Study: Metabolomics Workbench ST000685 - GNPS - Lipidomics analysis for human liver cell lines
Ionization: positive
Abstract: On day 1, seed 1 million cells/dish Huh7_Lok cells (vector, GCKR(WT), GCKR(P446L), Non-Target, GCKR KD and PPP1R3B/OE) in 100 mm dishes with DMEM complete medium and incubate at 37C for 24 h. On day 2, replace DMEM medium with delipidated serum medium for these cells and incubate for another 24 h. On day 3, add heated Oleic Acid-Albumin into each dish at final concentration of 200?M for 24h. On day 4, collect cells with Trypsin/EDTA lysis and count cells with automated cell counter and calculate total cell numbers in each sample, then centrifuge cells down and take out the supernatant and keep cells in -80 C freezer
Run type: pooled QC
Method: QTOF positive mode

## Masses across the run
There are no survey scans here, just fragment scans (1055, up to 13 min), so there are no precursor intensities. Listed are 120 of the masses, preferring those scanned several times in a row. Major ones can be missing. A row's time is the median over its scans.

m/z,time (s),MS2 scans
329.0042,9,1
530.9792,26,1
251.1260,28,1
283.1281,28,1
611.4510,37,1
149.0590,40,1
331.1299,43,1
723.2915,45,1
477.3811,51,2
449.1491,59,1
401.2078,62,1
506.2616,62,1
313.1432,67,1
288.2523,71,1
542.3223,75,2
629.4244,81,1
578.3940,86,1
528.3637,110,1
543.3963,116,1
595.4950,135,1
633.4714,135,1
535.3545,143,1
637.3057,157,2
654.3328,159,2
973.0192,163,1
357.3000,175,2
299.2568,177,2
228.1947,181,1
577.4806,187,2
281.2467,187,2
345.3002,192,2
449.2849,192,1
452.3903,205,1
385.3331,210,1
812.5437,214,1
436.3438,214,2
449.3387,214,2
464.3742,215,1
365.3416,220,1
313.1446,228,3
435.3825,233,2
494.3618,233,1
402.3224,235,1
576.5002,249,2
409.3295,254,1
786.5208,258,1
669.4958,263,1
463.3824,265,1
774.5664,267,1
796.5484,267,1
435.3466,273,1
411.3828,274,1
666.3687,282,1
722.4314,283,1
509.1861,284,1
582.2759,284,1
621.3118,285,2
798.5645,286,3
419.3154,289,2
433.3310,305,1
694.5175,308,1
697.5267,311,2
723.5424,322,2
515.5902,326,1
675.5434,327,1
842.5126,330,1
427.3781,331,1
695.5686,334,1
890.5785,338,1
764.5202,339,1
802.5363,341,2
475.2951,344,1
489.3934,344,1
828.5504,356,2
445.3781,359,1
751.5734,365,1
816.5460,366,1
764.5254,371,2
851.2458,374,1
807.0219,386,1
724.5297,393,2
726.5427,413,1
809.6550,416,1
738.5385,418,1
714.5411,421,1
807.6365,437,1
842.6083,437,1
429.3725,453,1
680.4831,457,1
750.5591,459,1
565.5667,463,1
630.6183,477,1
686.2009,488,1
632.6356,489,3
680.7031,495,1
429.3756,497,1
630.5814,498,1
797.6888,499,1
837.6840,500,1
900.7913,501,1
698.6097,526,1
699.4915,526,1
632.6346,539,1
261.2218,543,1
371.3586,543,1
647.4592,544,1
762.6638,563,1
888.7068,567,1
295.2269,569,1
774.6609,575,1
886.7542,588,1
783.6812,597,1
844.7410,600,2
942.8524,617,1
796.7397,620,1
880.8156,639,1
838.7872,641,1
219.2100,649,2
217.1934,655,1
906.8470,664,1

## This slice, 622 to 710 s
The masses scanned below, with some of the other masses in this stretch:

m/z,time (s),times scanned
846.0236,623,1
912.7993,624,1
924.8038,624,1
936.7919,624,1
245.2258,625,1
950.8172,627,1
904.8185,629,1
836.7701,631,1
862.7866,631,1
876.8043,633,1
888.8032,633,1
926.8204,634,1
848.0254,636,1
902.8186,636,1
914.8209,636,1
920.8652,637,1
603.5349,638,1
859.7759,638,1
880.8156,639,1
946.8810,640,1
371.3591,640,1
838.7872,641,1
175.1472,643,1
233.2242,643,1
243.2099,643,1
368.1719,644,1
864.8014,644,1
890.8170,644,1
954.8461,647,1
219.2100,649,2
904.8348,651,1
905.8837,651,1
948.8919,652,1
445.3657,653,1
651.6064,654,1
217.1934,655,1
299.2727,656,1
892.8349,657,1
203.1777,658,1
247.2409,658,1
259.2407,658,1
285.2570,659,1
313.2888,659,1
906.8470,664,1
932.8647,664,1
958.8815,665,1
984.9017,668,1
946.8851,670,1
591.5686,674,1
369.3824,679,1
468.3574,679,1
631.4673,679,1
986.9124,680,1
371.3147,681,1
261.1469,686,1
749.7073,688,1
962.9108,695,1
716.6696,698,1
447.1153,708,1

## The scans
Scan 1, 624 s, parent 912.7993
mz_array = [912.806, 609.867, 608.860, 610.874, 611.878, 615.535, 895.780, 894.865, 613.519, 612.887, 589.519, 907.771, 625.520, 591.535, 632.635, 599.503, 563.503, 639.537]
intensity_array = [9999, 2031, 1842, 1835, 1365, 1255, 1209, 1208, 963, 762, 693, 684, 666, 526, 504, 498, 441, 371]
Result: Ion formula probably C58H106NO6+.

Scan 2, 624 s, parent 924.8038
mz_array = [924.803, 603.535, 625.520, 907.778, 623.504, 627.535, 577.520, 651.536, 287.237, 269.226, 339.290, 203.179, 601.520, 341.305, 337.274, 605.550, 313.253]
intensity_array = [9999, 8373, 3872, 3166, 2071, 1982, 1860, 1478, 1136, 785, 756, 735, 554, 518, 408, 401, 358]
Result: triacylglycerol; TG 56:6; C59H102O6; [M+NH4]+.
Peaks:
- 203.179 C15H23+
- 269.226 C20H29+
- 287.237 C20H31O+
- 313.253 C22H33O+
- 337.274 C21H37O3+
- 339.290 C21H39O3+
- 341.305 C21H41O3+
- 577.520 C37H69O4+
- 601.520 C39H69O4+
- 603.535 C39H71O4+
- 605.550 C39H73O4+
- 623.504 C41H67O4+
- 625.520 C41H69O4+
- 627.535 C41H71O4+
- 651.536 C43H71O4+
- 907.778 C59H103O6+ (loss of NH3)
- 924.803 C59H106NO6+ precursor

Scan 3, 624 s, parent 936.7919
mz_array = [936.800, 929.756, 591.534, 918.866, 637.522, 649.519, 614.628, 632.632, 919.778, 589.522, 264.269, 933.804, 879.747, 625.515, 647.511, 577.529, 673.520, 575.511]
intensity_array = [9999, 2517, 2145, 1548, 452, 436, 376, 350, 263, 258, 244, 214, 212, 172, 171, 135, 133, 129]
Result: Ion formula probably C60H104NO6+. What was isolated is the M+2 isotope of that ion.

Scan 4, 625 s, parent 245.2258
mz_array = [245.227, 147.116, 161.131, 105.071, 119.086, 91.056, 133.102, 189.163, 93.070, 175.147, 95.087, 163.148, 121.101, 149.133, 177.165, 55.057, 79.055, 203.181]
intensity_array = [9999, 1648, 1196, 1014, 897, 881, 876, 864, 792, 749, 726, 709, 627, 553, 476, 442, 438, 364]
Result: Composition C18H29+; not identified further. Confidence 1.00.
Chance of each structure for C18H30O [M+H-H2O]+:
- octadeca-7,9,12,15-tetraen-6-ol, CCC=CCC=CCC=CC=CC(O)CCCCC (0.44)
- octadeca-3,6,10,12-tetraen-9-ol, CCC=CCC=CCC(O)C=CC=CCCCCC (0.06)
- octadeca-4,6,9,12-tetraen-3-ol, CCCCCC=CCC=CCC=CC=CC(O)CC (0.04)
- not listed (0.46)
Peaks:
- 79.055 C6H7+
- 93.070 C7H9+
- 119.086 C9H11+
- 121.101 C9H13+
- 133.102 C10H13+
- 147.116 C11H15+ (loss of C7H14)
- 149.133 C11H17+ (loss of C7H12)
- 163.148 C12H19+ (loss of C6H10)
- 175.147 C13H19+ (loss of C5H10)
- 177.165 C13H21+ (loss of C5H8)
- 189.163 C14H21+ (loss of C4H8)
- 245.227 C18H29+ precursor

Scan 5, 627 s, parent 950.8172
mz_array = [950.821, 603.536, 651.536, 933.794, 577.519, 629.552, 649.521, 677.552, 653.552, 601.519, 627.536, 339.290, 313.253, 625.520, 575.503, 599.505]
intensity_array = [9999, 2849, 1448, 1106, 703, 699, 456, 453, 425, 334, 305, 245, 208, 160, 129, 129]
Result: Composition C61H108NO6+; not identified further. Confidence 1.00. Class: Glycerolipids.
Peaks:
- 313.253 C22H33O+
- 339.290 C21H39O3+
- 575.503 C37H67O4+
- 577.519 C37H69O4+
- 599.505 C39H67O4+
- 601.519 C39H69O4+
- 603.536 C39H71O4+
- 625.520 C41H69O4+
- 627.536 C41H71O4+
- 649.521 C43H69O4+
- 651.536 C43H71O4+
- 653.552 C43H73O4+
- 677.552 C45H73O4+
- 933.794 C61H105O6+ (loss of NH3)
- 950.821 C61H108NO6+ precursor

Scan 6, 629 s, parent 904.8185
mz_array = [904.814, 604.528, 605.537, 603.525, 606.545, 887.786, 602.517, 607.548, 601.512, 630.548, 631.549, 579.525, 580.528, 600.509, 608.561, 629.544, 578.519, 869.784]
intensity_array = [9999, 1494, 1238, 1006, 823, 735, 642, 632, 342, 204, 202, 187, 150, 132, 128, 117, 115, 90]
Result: Precursor ion composition C57H110NO4S+; no structure assigned.
Peaks:
- 580.528 C36H70NO4+
- 605.537 C38H71NO4+•
- 606.545 C38H72NO4+
- 607.548 C39H75O2S+
- 608.561 C38H74NO4+
- 629.544 C41H73O4+
- 631.549 C41H75O2S+
- 887.786 C57H107O4S+ (loss of NH3)
- 904.814 C57H110NO4S+ precursor

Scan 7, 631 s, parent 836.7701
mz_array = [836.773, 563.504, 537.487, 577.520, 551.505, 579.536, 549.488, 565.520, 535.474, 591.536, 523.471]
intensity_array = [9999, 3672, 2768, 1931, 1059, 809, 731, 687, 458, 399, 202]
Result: [M+NH4]+ of TG 49:1, C52H98O6 (rule-based lipid annotation).
Peaks:
- 523.471 C33H63O4+
- 535.474 C34H63O4+
- 537.487 C34H65O4+
- 549.488 C35H65O4+
- 551.505 C35H67O4+
- 563.504 C36H67O4+
- 565.520 C36H69O4+
- 577.520 C37H69O4+
- 579.536 C37H71O4+
- 591.536 C38H71O4+
- 836.773 C52H102NO6+ precursor

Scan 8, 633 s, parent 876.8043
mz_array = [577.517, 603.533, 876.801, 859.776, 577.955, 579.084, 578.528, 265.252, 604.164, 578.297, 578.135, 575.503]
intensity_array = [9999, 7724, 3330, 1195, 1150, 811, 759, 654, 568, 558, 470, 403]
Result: Level 3: TG 52:2 | C55H102O6 | [M+NH4]+. Sum composition; the individual chains are not resolved.
Peaks:
- 265.252 C18H33O+
- 575.503 C37H67O4+
- 577.517 C37H69O4+
- 603.533 C39H71O4+
- 859.776 C55H103O6+ (loss of NH3)
- 876.801 C55H106NO6+ precursor

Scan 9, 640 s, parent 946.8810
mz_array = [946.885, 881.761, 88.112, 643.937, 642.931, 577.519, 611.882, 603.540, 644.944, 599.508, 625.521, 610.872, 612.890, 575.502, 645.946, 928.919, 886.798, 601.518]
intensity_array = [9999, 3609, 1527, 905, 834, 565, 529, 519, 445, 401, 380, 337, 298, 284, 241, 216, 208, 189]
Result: Ion formula probably C60H116NO6+.

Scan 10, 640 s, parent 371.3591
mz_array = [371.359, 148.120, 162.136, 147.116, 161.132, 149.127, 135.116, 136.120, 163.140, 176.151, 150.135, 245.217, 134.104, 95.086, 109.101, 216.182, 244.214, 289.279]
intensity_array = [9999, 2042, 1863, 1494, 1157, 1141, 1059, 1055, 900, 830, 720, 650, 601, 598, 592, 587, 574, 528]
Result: Small ions: 161.132 C12H17+, 147.116 C11H15+, 109.101 C8H13+, 95.086 C7H11+.

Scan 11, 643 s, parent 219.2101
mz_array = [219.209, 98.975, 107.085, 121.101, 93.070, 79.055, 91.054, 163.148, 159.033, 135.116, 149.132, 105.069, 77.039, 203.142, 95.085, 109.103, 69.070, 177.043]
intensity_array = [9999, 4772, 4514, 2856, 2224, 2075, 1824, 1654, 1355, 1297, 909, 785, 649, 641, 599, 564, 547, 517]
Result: Ion formula probably C16H27+. Confidence 0.71.
Peaks:
- 69.070 C5H9+
- 77.039 C6H5+
- 79.055 C6H7+
- 91.054 C7H7+
- 93.070 C7H9+
- 95.085 C7H11+
- 105.069 C8H9+
- 107.085 C8H11+
- 121.101 C9H13+ (loss of C7H14)
- 135.116 C10H15+ (loss of C6H12)
- 149.132 C11H17+ (loss of C5H10)
- 163.148 C12H19+ (loss of C4H8)
- 219.209 C16H27+ precursor

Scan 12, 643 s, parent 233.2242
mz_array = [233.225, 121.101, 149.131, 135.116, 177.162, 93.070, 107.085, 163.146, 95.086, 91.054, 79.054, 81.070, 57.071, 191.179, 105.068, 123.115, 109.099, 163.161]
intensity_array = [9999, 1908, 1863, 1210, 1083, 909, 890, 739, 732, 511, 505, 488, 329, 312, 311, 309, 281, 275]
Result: Mass differences fit C4H8 to 177.162. Small ions: 135.116 C10H15+, 121.101 C9H13+, 91.054 C7H7+, 57.071 C4H9+.

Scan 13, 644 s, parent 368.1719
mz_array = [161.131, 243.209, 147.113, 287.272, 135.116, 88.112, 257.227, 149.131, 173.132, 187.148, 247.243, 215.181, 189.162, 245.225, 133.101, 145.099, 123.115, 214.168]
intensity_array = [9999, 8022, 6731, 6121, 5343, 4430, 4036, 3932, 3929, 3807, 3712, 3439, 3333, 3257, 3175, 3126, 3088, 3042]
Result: Small ions: 133.101 C10H13+, 88.112 C5H14N+.

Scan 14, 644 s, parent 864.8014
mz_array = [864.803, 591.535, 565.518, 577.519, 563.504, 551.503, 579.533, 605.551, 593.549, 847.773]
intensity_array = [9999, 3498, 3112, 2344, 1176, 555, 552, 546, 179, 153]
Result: triacylglycerol; TG 51:1; C54H102O6; [M+NH4]+.
Peaks:
- 551.503 C35H67O4+
- 563.504 C36H67O4+
- 565.518 C36H69O4+
- 577.519 C37H69O4+
- 579.533 C37H71O4+
- 591.535 C38H71O4+
- 593.549 C38H73O4+
- 605.551 C39H73O4+
- 847.773 C54H103O6+ (loss of NH3)
- 864.803 C54H106NO6+ precursor

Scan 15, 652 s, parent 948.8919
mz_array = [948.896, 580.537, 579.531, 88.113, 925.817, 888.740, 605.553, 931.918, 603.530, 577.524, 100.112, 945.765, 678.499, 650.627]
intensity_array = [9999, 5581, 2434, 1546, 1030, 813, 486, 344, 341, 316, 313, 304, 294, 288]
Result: Small ions: 100.112 C6H14N+, 88.113 C5H14N+.

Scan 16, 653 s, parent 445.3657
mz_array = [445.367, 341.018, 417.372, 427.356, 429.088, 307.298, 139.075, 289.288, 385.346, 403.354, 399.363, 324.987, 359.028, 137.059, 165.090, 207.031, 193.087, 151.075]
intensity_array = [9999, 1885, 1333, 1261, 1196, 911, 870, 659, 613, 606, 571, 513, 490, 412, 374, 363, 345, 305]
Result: Reads as siloxane background ion. Confidence 0.95.

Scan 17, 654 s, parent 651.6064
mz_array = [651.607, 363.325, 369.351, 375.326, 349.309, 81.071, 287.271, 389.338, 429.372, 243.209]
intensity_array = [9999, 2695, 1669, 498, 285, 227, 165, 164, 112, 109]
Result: A weak lead: CE 18:1, C45H78O2, [M+H]+. Confidence 0.59.
Peaks:
- 81.071 C6H9+
- 243.209 C18H27+
- 349.309 C23H41O2+
- 363.325 C24H43O2+
- 369.351 C27H45+
- 375.326 C25H43O2+
- 389.338 C26H45O2+
- 429.372 C29H49O2+
- 651.607 C45H79O2+ precursor

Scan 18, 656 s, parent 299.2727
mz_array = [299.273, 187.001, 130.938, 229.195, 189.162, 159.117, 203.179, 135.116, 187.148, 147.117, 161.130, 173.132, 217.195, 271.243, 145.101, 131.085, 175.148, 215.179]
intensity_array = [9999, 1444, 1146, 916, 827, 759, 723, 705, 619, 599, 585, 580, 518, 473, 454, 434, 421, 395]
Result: Ion formula probably C22H35+. Confidence 0.55.
Chance of each structure for C22H34 [M+H]+:
- docosa-3,6,9,12,15,18-hexaene, CCC=CCC=CCC=CCC=CCC=CCC=CCCC (0.21)
- not listed (0.79)
Peaks:
- 131.085 C10H11+
- 135.116 C10H15+
- 145.101 C11H13+
- 147.117 C11H15+
- 159.117 C12H15+
- 173.132 C13H17+
- 175.148 C13H19+
- 187.148 C14H19+
- 189.162 C14H21+
- 203.179 C15H23+ (loss of C7H12)
- 215.179 C16H23+ (loss of C6H12)
- 217.195 C16H25+ (loss of C6H10)
- 229.195 C17H25+ (loss of C5H10)
- 271.243 C20H31+ (loss of C2H4)
- 299.273 C22H35+ precursor

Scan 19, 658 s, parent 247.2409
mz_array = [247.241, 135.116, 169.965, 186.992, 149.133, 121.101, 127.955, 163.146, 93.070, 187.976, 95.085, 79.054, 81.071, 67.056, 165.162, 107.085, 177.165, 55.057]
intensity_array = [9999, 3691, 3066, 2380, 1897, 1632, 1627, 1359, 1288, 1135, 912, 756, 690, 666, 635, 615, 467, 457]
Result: Composition C18H31+; not identified further.

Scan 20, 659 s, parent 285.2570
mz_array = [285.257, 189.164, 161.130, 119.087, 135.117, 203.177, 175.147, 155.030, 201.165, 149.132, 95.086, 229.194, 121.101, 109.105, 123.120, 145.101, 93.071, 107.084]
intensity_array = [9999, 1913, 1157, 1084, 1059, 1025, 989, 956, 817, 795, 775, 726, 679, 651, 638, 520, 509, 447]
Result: Ion formula probably C21H33+. Confidence 0.77.
Peaks:
- 93.071 C7H9+
- 95.086 C7H11+
- 121.101 C9H13+
- 135.117 C10H15+
- 145.101 C11H13+
- 149.132 C11H17+
- 175.147 C13H19+
- 189.164 C14H21+ (loss of C7H12)
- 201.165 C15H21+ (loss of C6H12)
- 229.194 C17H25+ (loss of C4H8)
- 285.257 C21H33+ precursor

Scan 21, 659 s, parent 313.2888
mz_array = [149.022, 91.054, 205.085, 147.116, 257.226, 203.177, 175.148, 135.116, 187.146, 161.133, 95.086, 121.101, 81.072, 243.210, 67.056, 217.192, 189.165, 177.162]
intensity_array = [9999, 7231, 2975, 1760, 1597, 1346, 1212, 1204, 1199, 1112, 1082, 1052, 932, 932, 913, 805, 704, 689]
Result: Mass differences fit C4H8 to 257.226. Small ions: 161.133 C12H17+, 135.116 C10H15+, 121.101 C9H13+, 95.086 C7H11+, 91.054 C7H7+.

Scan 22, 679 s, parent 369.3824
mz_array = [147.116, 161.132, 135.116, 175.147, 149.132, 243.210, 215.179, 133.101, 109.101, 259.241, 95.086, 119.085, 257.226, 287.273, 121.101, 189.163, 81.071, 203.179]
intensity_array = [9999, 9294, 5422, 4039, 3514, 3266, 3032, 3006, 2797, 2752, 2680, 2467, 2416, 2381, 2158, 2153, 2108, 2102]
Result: Ranked ion formulas (unconfirmed): C23H49N2O+ 0.16. Small ions: 147.116 C11H15+, 135.116 C10H15+, 133.101 C10H13+, 121.101 C9H13+, 119.085 C9H11+, 109.101 C8H13+, 95.086 C7H11+, 81.071 C6H9+.

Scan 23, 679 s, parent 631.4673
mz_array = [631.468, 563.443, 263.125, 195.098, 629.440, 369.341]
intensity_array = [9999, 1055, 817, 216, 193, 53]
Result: Ranked ion formulas (unconfirmed): C37H63N2O6+ 0.15.

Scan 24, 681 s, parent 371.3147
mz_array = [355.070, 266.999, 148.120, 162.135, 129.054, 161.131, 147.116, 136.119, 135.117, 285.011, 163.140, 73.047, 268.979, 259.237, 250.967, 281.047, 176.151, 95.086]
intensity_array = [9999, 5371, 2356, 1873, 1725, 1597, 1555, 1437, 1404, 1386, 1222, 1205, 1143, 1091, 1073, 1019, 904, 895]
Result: Small ions: 135.117 C10H15+, 95.086 C7H11+.

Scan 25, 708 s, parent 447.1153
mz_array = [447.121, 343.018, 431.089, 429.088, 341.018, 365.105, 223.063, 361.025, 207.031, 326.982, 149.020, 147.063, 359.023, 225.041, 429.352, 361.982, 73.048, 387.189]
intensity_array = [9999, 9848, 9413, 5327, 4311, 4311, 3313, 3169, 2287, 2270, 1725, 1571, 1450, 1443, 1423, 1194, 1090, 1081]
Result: Reads as metal adduct ion. Confidence 0.56.

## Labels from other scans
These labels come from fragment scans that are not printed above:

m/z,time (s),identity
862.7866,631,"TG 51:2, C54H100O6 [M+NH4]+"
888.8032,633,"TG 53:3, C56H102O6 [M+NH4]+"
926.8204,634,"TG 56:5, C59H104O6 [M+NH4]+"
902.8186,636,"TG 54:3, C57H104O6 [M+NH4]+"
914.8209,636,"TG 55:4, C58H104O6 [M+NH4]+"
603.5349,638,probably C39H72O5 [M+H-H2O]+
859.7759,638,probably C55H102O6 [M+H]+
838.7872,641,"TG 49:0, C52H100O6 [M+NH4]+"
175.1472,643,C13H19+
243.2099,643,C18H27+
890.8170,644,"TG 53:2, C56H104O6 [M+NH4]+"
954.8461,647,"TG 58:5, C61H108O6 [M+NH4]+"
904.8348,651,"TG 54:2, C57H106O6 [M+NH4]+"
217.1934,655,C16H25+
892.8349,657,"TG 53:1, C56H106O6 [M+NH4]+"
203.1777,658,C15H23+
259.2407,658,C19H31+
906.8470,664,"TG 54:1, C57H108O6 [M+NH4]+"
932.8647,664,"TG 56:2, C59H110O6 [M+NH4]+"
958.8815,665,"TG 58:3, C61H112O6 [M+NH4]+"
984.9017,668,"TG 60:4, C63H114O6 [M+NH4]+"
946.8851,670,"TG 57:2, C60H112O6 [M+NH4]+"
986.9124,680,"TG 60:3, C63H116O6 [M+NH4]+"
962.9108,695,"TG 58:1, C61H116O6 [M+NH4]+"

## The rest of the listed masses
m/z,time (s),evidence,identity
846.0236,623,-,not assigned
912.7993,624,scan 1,tentatively C58H106NO6+
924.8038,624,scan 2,"TG 56:6, C59H102O6 [M+NH4]+"
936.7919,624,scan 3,perhaps an isotope peak of C60H104NO6+
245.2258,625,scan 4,C18H29+
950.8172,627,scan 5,C61H108NO6+
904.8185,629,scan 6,C57H110NO4S+
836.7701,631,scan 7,"TG 49:1, C52H98O6 [M+NH4]+"
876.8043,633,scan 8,"TG 52:2, C55H102O6 [M+NH4]+"
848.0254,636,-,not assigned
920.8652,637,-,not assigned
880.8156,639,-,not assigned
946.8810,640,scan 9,tentatively C60H116NO6+
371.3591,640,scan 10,not assigned
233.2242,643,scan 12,not assigned
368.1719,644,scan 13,not assigned
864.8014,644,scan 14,"TG 51:1, C54H102O6 [M+NH4]+"
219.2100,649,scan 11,tentatively C16H27+
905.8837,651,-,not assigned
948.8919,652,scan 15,not assigned
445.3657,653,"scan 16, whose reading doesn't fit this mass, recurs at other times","not assigned (perhaps background, or a peak's tail)"
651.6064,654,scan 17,"tentatively CE 18:1, C45H78O2 [M+H]+"
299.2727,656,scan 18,tentatively C22H35+
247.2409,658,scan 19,probably C18H31+
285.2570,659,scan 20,tentatively C21H33+
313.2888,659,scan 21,not assigned
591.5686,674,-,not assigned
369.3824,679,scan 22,not assigned
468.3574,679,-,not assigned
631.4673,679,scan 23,not assigned
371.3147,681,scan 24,not assigned
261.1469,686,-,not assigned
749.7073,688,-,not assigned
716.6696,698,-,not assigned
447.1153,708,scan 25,probably a metal adduct ion